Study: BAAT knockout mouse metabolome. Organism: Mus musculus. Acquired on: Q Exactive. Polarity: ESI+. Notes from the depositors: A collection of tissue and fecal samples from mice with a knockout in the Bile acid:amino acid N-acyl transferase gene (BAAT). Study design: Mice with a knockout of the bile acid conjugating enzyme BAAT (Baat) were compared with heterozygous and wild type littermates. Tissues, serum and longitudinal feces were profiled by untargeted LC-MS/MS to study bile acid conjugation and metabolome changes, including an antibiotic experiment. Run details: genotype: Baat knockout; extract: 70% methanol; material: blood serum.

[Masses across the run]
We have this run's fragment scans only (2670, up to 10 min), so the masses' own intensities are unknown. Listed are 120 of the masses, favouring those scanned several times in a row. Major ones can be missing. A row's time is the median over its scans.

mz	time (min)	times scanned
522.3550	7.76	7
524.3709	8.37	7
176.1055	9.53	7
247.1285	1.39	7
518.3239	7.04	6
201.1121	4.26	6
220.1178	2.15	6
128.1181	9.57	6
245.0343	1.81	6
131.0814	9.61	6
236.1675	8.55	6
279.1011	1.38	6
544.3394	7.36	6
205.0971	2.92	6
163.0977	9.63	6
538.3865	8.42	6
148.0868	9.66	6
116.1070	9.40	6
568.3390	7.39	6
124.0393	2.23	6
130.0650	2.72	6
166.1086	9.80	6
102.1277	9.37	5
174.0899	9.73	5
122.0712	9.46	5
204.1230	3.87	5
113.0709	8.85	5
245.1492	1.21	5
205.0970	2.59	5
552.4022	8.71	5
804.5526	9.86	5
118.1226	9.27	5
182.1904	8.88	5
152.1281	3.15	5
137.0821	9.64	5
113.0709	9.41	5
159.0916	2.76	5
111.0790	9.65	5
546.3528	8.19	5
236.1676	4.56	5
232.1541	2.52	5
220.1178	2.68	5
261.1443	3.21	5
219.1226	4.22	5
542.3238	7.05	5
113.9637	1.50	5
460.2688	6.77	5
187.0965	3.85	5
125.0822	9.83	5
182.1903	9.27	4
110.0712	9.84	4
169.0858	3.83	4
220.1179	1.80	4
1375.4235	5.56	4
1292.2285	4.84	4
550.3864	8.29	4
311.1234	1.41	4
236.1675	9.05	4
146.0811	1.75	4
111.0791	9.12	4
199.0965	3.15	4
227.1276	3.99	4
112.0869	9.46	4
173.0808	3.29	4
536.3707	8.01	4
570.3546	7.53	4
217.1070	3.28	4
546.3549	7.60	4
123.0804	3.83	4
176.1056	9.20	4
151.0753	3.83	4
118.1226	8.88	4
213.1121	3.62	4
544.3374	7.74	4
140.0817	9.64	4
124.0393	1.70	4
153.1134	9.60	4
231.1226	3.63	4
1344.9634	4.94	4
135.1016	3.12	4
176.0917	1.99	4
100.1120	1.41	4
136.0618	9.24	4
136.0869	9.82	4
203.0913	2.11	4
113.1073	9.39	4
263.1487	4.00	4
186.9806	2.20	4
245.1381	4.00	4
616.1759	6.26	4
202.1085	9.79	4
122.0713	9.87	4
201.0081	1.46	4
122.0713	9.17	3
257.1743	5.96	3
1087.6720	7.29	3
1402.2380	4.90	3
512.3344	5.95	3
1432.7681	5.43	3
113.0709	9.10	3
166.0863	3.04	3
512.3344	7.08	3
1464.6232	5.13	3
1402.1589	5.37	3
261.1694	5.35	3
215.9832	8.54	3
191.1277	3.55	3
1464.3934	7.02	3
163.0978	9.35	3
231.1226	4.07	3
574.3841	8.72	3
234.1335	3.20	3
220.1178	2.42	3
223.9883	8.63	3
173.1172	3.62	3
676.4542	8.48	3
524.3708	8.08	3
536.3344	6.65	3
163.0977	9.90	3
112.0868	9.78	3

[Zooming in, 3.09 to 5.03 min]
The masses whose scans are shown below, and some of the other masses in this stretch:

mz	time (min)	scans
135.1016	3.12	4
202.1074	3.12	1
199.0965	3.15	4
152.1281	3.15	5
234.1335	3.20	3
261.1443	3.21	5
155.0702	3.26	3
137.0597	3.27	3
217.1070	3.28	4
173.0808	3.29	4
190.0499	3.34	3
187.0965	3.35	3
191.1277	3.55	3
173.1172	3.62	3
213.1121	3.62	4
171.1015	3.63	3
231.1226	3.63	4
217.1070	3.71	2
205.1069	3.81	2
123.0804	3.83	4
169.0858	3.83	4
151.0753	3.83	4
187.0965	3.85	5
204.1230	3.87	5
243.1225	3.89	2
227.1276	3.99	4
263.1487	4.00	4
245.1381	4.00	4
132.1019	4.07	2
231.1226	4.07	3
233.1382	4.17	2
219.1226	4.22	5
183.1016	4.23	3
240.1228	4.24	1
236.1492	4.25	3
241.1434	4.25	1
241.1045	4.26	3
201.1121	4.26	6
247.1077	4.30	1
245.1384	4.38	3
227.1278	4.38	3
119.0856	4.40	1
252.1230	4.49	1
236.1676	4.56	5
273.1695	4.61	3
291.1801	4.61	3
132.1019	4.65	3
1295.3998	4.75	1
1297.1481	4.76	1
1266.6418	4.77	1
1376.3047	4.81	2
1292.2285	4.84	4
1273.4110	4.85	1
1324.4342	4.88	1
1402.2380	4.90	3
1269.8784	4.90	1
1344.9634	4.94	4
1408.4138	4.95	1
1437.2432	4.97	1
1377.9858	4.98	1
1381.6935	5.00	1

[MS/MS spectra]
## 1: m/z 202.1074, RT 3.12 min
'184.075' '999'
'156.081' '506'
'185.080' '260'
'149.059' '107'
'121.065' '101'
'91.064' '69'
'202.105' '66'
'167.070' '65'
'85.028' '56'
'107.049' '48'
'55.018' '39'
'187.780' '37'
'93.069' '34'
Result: Low-mass fragments fit 85.028 C4H5O2+.

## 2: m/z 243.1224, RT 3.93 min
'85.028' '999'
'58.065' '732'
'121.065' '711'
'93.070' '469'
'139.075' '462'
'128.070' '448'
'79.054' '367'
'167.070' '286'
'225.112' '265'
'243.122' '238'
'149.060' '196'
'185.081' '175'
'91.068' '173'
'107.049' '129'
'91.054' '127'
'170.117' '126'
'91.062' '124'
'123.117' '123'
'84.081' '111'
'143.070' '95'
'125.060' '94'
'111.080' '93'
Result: Precursor loses H2O to 225.112. Low-mass fragments fit 170.117 C9H16NO2+, 143.070 C7H11O3+, 139.075 C8H11O2+, 125.060 C7H9O2+, 123.117 C9H15+, 121.065 C8H9O+, 111.080 C7H11O+, 107.049 C7H7O+, 93.070 C7H9+, 91.054 C7H7+, 85.028 C4H5O2+, 84.081 C5H10N+, 79.054 C6H7+, 58.065 C3H8N+.

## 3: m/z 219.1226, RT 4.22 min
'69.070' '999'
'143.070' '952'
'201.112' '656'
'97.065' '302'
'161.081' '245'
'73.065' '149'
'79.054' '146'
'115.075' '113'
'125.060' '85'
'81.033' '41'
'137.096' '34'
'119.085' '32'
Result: Likely formula C10H18O5 ([M+H]+, ion C10H19O5+). Confidence 1.00.
Annotated peaks: m/z 69.070 C5H9+; m/z 73.065 C4H9O+; m/z 79.054 C6H7+; m/z 81.033 C5H5O+; m/z 97.065 C6H9O+; m/z 115.075 C6H11O2+; m/z 125.060 C7H9O2+; m/z 143.070 C7H11O3+; m/z 161.081 C7H13O4+; m/z 201.112 C10H17O4+
Candidates for C10H18O5 [M+H]+, with the chance of each: 7-(3-hydroxypropoxy)-7-oxoheptanoic acid, O=C(O)CCCCCC(=O)OCCCO (in silico): 14%; CC(O)COC(=O)CCCCCC(=O)O (in silico): 3%; none of these: 83%

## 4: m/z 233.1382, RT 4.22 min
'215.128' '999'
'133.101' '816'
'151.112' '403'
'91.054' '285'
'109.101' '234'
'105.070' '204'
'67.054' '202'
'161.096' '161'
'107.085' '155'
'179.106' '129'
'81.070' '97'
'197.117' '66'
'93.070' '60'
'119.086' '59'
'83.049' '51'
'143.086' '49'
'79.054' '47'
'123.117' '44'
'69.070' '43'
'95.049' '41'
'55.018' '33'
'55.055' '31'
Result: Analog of Hydroxysebacic acid (O=C(O)CCCCCCC(O)CC(=O)O); mass difference +14.0157, +CH2. (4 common, 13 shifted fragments) Ion C11H21O5+, neutral C11H20O5. The scaffold is a hypothesis.
Annotated peaks: m/z 55.018 C3H3O+; m/z 67.054 C5H7+; m/z 79.054 C6H7+; m/z 81.070 C6H9+; m/z 83.049 C5H7O+; m/z 91.054 C7H7+; m/z 93.070 C7H9+; m/z 95.049 C6H7O+; m/z 105.070 C8H9+; m/z 107.085 C8H11+; m/z 109.101 C8H13+; m/z 119.086 C9H11+; m/z 123.117 C9H15+; m/z 133.101 C10H13+; m/z 151.112 C10H15O+; m/z 161.096 C11H13O+; m/z 179.106 C11H15O2+; m/z 197.117 C11H17O3+; m/z 215.128 C11H19O4+

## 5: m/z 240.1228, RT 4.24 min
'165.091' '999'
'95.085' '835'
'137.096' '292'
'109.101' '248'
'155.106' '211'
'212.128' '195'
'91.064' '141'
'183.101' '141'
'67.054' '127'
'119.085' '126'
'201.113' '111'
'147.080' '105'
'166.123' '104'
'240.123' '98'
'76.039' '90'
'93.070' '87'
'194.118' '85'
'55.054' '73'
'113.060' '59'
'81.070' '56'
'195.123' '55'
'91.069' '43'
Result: Ion formula C12H18NO4+; adduct and structure open. Confidence 1.00.
Annotated peaks: m/z 55.054 C4H7+; m/z 67.054 C5H7+; m/z 76.039 C2H6NO2+; m/z 81.070 C6H9+; m/z 93.070 C7H9+; m/z 95.085 C7H11+; m/z 109.101 C8H13+; m/z 113.060 C6H9O2+; m/z 119.085 C9H11+; m/z 137.096 C9H13O+; m/z 147.080 C10H11O+; m/z 155.106 C9H15O2+; m/z 165.091 C10H13O2+; m/z 166.123 C10H16NO+; m/z 183.101 C10H15O3+; m/z 194.118 C11H16NO2+; m/z 201.113 C10H17O4+; m/z 212.128 C11H18NO3+; m/z 240.123 precursor

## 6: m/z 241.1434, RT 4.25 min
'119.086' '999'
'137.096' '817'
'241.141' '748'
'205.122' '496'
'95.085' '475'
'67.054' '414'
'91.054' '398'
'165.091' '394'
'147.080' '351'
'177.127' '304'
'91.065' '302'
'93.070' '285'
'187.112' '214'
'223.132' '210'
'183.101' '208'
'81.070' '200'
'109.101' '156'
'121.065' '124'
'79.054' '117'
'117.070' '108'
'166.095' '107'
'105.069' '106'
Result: Ion formula C13H21O4+; adduct and structure open. Confidence 0.96.
Annotated peaks: m/z 67.054 C5H7+; m/z 79.054 C6H7+; m/z 81.070 C6H9+; m/z 91.054 C7H7+; m/z 93.070 C7H9+; m/z 95.085 C7H11+; m/z 105.069 C8H9+; m/z 109.101 C8H13+; m/z 117.070 C9H9+; m/z 119.086 C9H11+; m/z 121.065 C8H9O+; m/z 137.096 C9H13O+; m/z 147.080 C10H11O+; m/z 165.091 C10H13O2+; m/z 177.127 C12H17O+; m/z 183.101 C10H15O3+; m/z 187.112 C13H15O+; m/z 205.122 C13H17O2+; m/z 241.141 precursor
Candidates for C13H20O4 [M+H]+, with the chance of each: 5-(cyclohexylmethyl)-2,2-dimethyl-1,3-dioxane-4,6-dione, CC1(C)OC(=O)C(CC2CCCCC2)C(=O)O1: 18%; CC1(C)OC(=O)C=C(CC(O)C2CCCC2)O1: 3%; CC1COC(=O)C=CCCCCCCC(=O)O1 (in silico): 3%; none of these: 76%

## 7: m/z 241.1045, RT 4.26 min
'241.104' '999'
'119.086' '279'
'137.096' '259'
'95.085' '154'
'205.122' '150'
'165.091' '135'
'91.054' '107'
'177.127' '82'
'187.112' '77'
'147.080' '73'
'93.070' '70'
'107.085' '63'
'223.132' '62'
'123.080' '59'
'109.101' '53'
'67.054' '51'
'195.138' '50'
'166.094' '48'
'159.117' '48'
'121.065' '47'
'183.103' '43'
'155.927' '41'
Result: Elutes with scan 3, and the two masses fit one molecule, C10H18O5, as [M+H]+ there and [M+Na]+ here. So this ion is probably C10H18NaO5+.
Annotated peaks: m/z 67.054 C5H7+; m/z 91.054 C7H7+; m/z 93.070 C7H9+; m/z 95.085 C7H11+; m/z 107.085 C8H11+; m/z 109.101 C8H13+; m/z 119.086 C9H11+; m/z 121.065 C8H9O+; m/z 123.080 C8H11O+; m/z 137.096 C9H13O+; m/z 147.080 C10H11O+; m/z 165.091 C10H13O2+; m/z 241.104 precursor

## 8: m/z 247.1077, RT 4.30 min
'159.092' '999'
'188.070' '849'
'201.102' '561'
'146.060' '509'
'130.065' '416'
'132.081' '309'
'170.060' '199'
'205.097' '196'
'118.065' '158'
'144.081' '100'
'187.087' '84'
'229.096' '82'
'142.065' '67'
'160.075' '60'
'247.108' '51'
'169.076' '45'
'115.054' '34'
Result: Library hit: N-Acetyltryptophan; C13H14N2O3; [M+H]+; CC(=O)NC(Cc1c[nH]c2ccccc12)C(=O)O. Regioisomers cannot be ruled out by MS2. Class: Organic acids and derivatives / Carboxylic acids and derivatives.
Annotated peaks: m/z 115.054 C9H7+; m/z 118.065 C8H8N+; m/z 130.065 C9H8N+ indolylmethyl (quinolinium); m/z 132.081 C9H10N+; m/z 142.065 C10H8N+; m/z 144.081 C10H10N+; m/z 146.060 C9H8NO+; m/z 159.092 C10H11N2+ tryptophan immonium; m/z 160.075 C10H10NO+; m/z 169.076 C11H9N2+; m/z 170.060 C11H8NO+; m/z 187.087 C11H11N2O+; m/z 188.070 C11H10NO2+; m/z 201.102 C12H13N2O+; m/z 205.097 C11H13N2O2+; m/z 229.096 C13H13N2O2+; m/z 247.108 precursor

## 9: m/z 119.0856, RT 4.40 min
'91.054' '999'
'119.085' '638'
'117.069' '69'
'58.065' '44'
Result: Ion formula C9H11+; adduct and structure open. Confidence 1.00.
Annotated peaks: m/z 91.054 C7H7+; m/z 119.085 precursor

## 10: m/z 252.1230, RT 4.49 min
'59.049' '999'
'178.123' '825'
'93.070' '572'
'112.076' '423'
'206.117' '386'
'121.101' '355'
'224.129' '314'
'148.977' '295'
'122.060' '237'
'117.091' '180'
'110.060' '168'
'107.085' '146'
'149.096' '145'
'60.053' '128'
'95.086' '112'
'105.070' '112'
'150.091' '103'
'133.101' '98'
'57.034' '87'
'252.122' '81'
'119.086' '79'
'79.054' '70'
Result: Ion formula C13H18NO4+; adduct and structure open. Confidence 0.99.
Annotated peaks: m/z 57.034 C3H5O+; m/z 59.049 C3H7O+; m/z 79.054 C6H7+; m/z 93.070 C7H9+; m/z 95.086 C7H11+; m/z 105.070 C8H9+; m/z 107.085 C8H11+; m/z 110.060 C6H8NO+; m/z 112.076 C6H10NO+; m/z 117.091 C6H13O2+; m/z 119.086 C9H11+; m/z 121.101 C9H13+; m/z 122.060 C7H8NO+; m/z 133.101 C10H13+; m/z 149.096 C10H13O+; m/z 150.091 C9H12NO+; m/z 178.123 C11H16NO+; m/z 206.117 C12H16NO2+; m/z 224.129 C12H18NO3+; m/z 252.122 precursor

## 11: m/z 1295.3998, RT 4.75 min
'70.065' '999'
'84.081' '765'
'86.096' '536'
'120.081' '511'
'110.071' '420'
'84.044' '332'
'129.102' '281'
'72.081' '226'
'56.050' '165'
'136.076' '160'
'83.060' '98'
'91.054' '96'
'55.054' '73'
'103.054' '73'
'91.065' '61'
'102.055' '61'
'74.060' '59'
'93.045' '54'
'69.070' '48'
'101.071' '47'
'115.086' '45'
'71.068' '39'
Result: Low-mass fragments fit 136.076 C8H10NO+, 129.102 C6H13N2O+, 120.081 C8H10N+, 110.071 C5H8N3+, 103.054 C8H7+, 102.055 C4H8NO2+, 93.045 C5H5N2+, 91.054 C7H7+, 86.096 C5H12N+, 84.081 C5H10N+, 84.044 C4H6NO+, 83.060 C4H7N2+, 74.060 C3H8NO+, 72.081 C4H10N+, 70.065 C4H8N+, 56.050 C3H6N+, 55.054 C4H7+. Often a marker: 136.076 (tyrosine immonium), 120.081 (phenylalanine immonium), 110.071 (histidine immonium); isomers are possible.

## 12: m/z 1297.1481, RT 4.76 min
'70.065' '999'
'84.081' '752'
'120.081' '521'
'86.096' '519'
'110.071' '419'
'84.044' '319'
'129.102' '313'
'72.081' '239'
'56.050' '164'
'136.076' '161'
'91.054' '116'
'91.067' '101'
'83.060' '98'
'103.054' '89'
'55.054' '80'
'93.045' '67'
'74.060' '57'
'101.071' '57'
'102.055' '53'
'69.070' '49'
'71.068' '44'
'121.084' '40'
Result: Low-mass fragments fit 136.076 C8H10NO+, 129.102 C6H13N2O+, 120.081 C8H10N+, 110.071 C5H8N3+, 103.054 C8H7+, 102.055 C4H8NO2+, 101.071 C4H9N2O+, 93.045 C5H5N2+, 91.054 C7H7+, 86.096 C5H12N+, 84.081 C5H10N+, 84.044 C4H6NO+, 83.060 C4H7N2+, 74.060 C3H8NO+, 72.081 C4H10N+, 70.065 C4H8N+, 56.050 C3H6N+, 55.054 C4H7+. Often a marker: 136.076 (tyrosine immonium), 120.081 (phenylalanine immonium), 110.071 (histidine immonium); isomers are possible.

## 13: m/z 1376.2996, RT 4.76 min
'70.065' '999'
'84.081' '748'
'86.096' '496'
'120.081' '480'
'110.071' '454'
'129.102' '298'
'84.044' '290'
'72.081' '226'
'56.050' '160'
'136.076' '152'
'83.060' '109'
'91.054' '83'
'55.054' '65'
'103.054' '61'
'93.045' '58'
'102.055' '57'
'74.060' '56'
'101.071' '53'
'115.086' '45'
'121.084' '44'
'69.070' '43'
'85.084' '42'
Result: Low-mass fragments fit 136.076 C8H10NO+, 129.102 C6H13N2O+, 120.081 C8H10N+, 110.071 C5H8N3+, 103.054 C8H7+, 102.055 C4H8NO2+, 101.071 C4H9N2O+, 93.045 C5H5N2+, 91.054 C7H7+, 86.096 C5H12N+, 84.081 C5H10N+, 84.044 C4H6NO+, 83.060 C4H7N2+, 74.060 C3H8NO+, 72.081 C4H10N+, 70.065 C4H8N+, 56.050 C3H6N+, 55.054 C4H7+. Often a marker: 136.076 (tyrosine immonium), 120.081 (phenylalanine immonium), 110.071 (histidine immonium); isomers are possible.

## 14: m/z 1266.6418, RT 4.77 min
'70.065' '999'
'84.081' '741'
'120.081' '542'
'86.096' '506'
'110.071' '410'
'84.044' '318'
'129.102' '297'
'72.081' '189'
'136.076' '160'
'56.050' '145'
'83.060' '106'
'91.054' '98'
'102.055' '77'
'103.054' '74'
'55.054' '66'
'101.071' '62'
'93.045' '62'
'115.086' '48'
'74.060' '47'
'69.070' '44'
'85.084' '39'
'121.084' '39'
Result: Low-mass fragments fit 136.076 C8H10NO+, 129.102 C6H13N2O+, 120.081 C8H10N+, 110.071 C5H8N3+, 103.054 C8H7+, 102.055 C4H8NO2+, 101.071 C4H9N2O+, 93.045 C5H5N2+, 91.054 C7H7+, 86.096 C5H12N+, 84.081 C5H10N+, 84.044 C4H6NO+, 83.060 C4H7N2+, 72.081 C4H10N+, 70.065 C4H8N+, 56.050 C3H6N+, 55.054 C4H7+. Often a marker: 136.076 (tyrosine immonium), 120.081 (phenylalanine immonium), 110.071 (histidine immonium); isomers are possible.

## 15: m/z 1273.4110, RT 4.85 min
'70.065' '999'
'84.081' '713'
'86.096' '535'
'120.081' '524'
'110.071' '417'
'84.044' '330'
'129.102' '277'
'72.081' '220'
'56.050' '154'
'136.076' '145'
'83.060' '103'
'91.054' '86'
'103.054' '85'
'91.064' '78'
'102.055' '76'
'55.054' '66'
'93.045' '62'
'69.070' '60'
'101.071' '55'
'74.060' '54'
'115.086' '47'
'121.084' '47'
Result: Low-mass fragments fit 136.076 C8H10NO+, 129.102 C6H13N2O+, 120.081 C8H10N+, 110.071 C5H8N3+, 103.054 C8H7+, 102.055 C4H8NO2+, 101.071 C4H9N2O+, 93.045 C5H5N2+, 91.054 C7H7+, 86.096 C5H12N+, 84.081 C5H10N+, 84.044 C4H6NO+, 83.060 C4H7N2+, 74.060 C3H8NO+, 72.081 C4H10N+, 70.065 C4H8N+, 69.070 C5H9+, 56.050 C3H6N+, 55.054 C4H7+. Often a marker: 120.081 (phenylalanine immonium), 110.071 (histidine immonium), 86.096 (leucine or isoleucine immonium); isomers are possible.

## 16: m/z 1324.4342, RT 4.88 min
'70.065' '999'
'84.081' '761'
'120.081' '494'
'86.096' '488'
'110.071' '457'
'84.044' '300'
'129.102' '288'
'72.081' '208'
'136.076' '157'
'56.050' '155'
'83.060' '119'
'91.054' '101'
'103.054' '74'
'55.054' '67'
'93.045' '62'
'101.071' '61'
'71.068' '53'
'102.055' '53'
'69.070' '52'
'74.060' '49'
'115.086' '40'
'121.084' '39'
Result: Low-mass fragments fit 136.076 C8H10NO+, 129.102 C6H13N2O+, 120.081 C8H10N+, 110.071 C5H8N3+, 103.054 C8H7+, 102.055 C4H8NO2+, 101.071 C4H9N2O+, 93.045 C5H5N2+, 91.054 C7H7+, 86.096 C5H12N+, 84.081 C5H10N+, 84.044 C4H6NO+, 83.060 C4H7N2+, 72.081 C4H10N+, 70.065 C4H8N+, 69.070 C5H9+, 56.050 C3H6N+, 55.054 C4H7+. Often a marker: 136.076 (tyrosine immonium), 120.081 (phenylalanine immonium), 110.071 (histidine immonium); isomers are possible.

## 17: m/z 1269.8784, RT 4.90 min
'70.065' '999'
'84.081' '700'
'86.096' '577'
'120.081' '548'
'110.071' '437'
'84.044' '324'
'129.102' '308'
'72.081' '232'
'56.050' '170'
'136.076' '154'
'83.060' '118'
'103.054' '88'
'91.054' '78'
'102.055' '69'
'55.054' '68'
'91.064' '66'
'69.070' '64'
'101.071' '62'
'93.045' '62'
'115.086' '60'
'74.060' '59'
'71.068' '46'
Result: Low-mass fragments fit 136.076 C8H10NO+, 129.102 C6H13N2O+, 120.081 C8H10N+, 115.086 C5H11N2O+, 110.071 C5H8N3+, 103.054 C8H7+, 102.055 C4H8NO2+, 101.071 C4H9N2O+, 93.045 C5H5N2+, 91.054 C7H7+, 86.096 C5H12N+, 84.081 C5H10N+, 84.044 C4H6NO+, 83.060 C4H7N2+, 74.060 C3H8NO+, 72.081 C4H10N+, 70.065 C4H8N+, 69.070 C5H9+, 56.050 C3H6N+, 55.054 C4H7+. Often a marker: 136.076 (tyrosine immonium), 120.081 (phenylalanine immonium), 110.071 (histidine immonium); isomers are possible.

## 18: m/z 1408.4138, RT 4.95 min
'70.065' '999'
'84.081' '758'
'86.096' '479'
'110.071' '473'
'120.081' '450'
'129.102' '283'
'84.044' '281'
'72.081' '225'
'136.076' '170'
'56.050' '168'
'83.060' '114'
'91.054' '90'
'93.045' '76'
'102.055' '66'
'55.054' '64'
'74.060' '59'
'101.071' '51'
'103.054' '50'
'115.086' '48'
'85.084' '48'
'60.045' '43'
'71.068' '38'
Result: Low-mass fragments fit 136.076 C8H10NO+, 129.102 C6H13N2O+, 120.081 C8H10N+, 110.071 C5H8N3+, 103.054 C8H7+, 102.055 C4H8NO2+, 101.071 C4H9N2O+, 93.045 C5H5N2+, 91.054 C7H7+, 86.096 C5H12N+, 84.081 C5H10N+, 84.044 C4H6NO+, 83.060 C4H7N2+, 74.060 C3H8NO+, 72.081 C4H10N+, 70.065 C4H8N+, 56.050 C3H6N+, 55.054 C4H7+. Often a marker: 136.076 (tyrosine immonium), 120.081 (phenylalanine immonium), 110.071 (histidine immonium); isomers are possible.

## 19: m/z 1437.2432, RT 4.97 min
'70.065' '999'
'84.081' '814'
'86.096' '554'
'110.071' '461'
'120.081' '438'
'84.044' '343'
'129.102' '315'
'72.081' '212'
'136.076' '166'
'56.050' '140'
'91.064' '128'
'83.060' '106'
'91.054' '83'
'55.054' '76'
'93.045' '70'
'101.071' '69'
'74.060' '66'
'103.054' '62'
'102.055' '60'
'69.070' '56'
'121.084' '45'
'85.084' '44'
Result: Low-mass fragments fit 136.076 C8H10NO+, 129.102 C6H13N2O+, 120.081 C8H10N+, 110.071 C5H8N3+, 103.054 C8H7+, 102.055 C4H8NO2+, 101.071 C4H9N2O+, 93.045 C5H5N2+, 91.054 C7H7+, 86.096 C5H12N+, 84.081 C5H10N+, 84.044 C4H6NO+, 83.060 C4H7N2+, 74.060 C3H8NO+, 72.081 C4H10N+, 70.065 C4H8N+, 69.070 C5H9+, 56.050 C3H6N+, 55.054 C4H7+. Often a marker: 136.076 (tyrosine immonium), 120.081 (phenylalanine immonium), 110.071 (histidine immonium); isomers are possible.

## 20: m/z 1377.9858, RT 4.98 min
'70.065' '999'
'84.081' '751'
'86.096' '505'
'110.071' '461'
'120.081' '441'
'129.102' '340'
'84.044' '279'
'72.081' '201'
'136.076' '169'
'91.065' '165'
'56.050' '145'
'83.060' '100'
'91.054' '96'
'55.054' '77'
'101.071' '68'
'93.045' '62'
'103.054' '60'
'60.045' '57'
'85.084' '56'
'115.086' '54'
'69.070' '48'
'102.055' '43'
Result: Low-mass fragments fit 136.076 C8H10NO+, 129.102 C6H13N2O+, 120.081 C8H10N+, 115.086 C5H11N2O+, 110.071 C5H8N3+, 103.054 C8H7+, 101.071 C4H9N2O+, 93.045 C5H5N2+, 91.054 C7H7+, 86.096 C5H12N+, 84.081 C5H10N+, 84.044 C4H6NO+, 83.060 C4H7N2+, 72.081 C4H10N+, 70.065 C4H8N+, 60.045 C2H6NO+, 56.050 C3H6N+, 55.054 C4H7+. Often a marker: 136.076 (tyrosine immonium), 120.081 (phenylalanine immonium), 110.071 (histidine immonium); isomers are possible.

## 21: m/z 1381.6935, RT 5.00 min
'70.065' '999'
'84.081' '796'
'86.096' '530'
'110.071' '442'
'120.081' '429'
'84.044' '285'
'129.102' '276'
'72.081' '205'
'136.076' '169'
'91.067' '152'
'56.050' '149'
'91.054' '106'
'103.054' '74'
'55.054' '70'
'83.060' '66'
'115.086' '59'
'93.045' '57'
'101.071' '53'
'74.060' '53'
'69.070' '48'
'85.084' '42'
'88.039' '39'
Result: Low-mass fragments fit 136.076 C8H10NO+, 129.102 C6H13N2O+, 120.081 C8H10N+, 115.086 C5H11N2O+, 110.071 C5H8N3+, 103.054 C8H7+, 101.071 C4H9N2O+, 93.045 C5H5N2+, 91.054 C7H7+, 86.096 C5H12N+, 84.081 C5H10N+, 84.044 C4H6NO+, 83.060 C4H7N2+, 74.060 C3H8NO+, 72.081 C4H10N+, 70.065 C4H8N+, 56.050 C3H6N+, 55.054 C4H7+. Often a marker: 136.076 (tyrosine immonium), 120.081 (phenylalanine immonium), 110.071 (histidine immonium); isomers are possible.

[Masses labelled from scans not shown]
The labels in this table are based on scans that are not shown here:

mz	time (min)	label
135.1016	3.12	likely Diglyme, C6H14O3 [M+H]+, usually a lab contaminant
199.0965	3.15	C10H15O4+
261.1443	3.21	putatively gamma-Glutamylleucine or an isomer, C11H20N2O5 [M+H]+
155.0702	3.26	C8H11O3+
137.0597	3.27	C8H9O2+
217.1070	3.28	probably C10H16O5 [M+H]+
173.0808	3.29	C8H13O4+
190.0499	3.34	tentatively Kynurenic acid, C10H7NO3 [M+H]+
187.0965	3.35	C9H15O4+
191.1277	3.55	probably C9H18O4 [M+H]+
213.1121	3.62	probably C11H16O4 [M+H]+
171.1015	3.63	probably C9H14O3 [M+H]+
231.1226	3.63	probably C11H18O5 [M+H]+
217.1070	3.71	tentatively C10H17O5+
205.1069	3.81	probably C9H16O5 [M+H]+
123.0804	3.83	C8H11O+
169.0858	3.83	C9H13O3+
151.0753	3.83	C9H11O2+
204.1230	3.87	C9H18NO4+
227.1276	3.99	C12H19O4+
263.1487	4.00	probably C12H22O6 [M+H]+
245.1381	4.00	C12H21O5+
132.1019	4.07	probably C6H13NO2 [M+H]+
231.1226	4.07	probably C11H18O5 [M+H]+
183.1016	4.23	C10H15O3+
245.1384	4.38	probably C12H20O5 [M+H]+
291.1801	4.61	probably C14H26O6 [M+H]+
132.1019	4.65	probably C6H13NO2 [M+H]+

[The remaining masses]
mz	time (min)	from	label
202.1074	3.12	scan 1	not assigned
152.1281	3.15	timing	probably [M+NH4]+ of the molecule that gives 135.1016 (likely Diglyme), usually a lab contaminant
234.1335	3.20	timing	probably [M+NH4]+ of the molecule that gives 217.1070 (C10H16O5)
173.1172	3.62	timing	probably [M+H-H2O]+ of the molecule that gives 191.1277 (C9H18O4)
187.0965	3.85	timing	probably [M+H-H2O]+ of the molecule that gives 205.1069 (C9H16O5)
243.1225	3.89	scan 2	not assigned
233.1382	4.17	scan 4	C11H21O5+
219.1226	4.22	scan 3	probably C10H18O5 [M+H]+
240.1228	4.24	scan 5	C12H18NO4+
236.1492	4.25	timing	probably [M+NH4]+ of the molecule that gives 219.1226 (C10H18O5)
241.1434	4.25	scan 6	C13H21O4+
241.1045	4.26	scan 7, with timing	probably [M+Na]+ of the molecule that gives 219.1226 (C10H18O5)
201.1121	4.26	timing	probably [M+H-H2O]+ of the molecule that gives 219.1226 (C10H18O5)
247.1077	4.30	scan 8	putatively N-Acetyltryptophan, C13H14N2O3 [M+H]+
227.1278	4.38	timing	probably [M+H-H2O]+ of the molecule that gives 245.1384 (C12H20O5)
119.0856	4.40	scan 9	C9H11+
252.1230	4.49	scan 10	C13H18NO4+
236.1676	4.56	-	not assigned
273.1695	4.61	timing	probably [M+H-H2O]+ of the molecule that gives 291.1801 (C14H26O6)
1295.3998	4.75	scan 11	not assigned
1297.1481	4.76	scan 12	not assigned
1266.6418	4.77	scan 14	not assigned
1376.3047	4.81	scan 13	not assigned
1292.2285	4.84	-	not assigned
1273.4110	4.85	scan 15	not assigned
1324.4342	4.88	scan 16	not assigned
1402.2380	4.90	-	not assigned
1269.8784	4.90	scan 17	not assigned
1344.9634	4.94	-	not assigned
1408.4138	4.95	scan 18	not assigned
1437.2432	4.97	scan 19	not assigned
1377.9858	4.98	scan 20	not assigned
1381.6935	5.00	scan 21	not assigned

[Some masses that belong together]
- At 3.12 min, 2 masses probably come from one molecule, likely Diglyme (C6H14O3), usually a lab contaminant: 135.1016 [M+H]+ and 152.1281 [M+NH4]+.
- At 3.28 min, 2 masses probably come from one molecule, C10H16O5: 217.1070 [M+H]+ and 234.1335 [M+NH4]+.
- At 3.55 min, 2 masses probably come from one molecule, C9H18O4: 191.1277 [M+H]+ and 173.1172 [M+H-H2O]+.
- At 3.81 min, 2 masses probably come from one molecule, C9H16O5: 205.1069 [M+H]+ and 187.0965 [M+H-H2O]+.
- At 4.22 min, 4 masses probably come from one molecule, C10H18O5: 219.1226 [M+H]+, 241.1045 [M+Na]+, 236.1492 [M+NH4]+ and 201.1121 [M+H-H2O]+.
- At 4.38 min, 2 masses probably come from one molecule, C12H20O5: 245.1384 [M+H]+ and 227.1278 [M+H-H2O]+.
- At 4.61 min, 2 masses probably come from one molecule, C14H26O6: 291.1801 [M+H]+ and 273.1695 [M+H-H2O]+.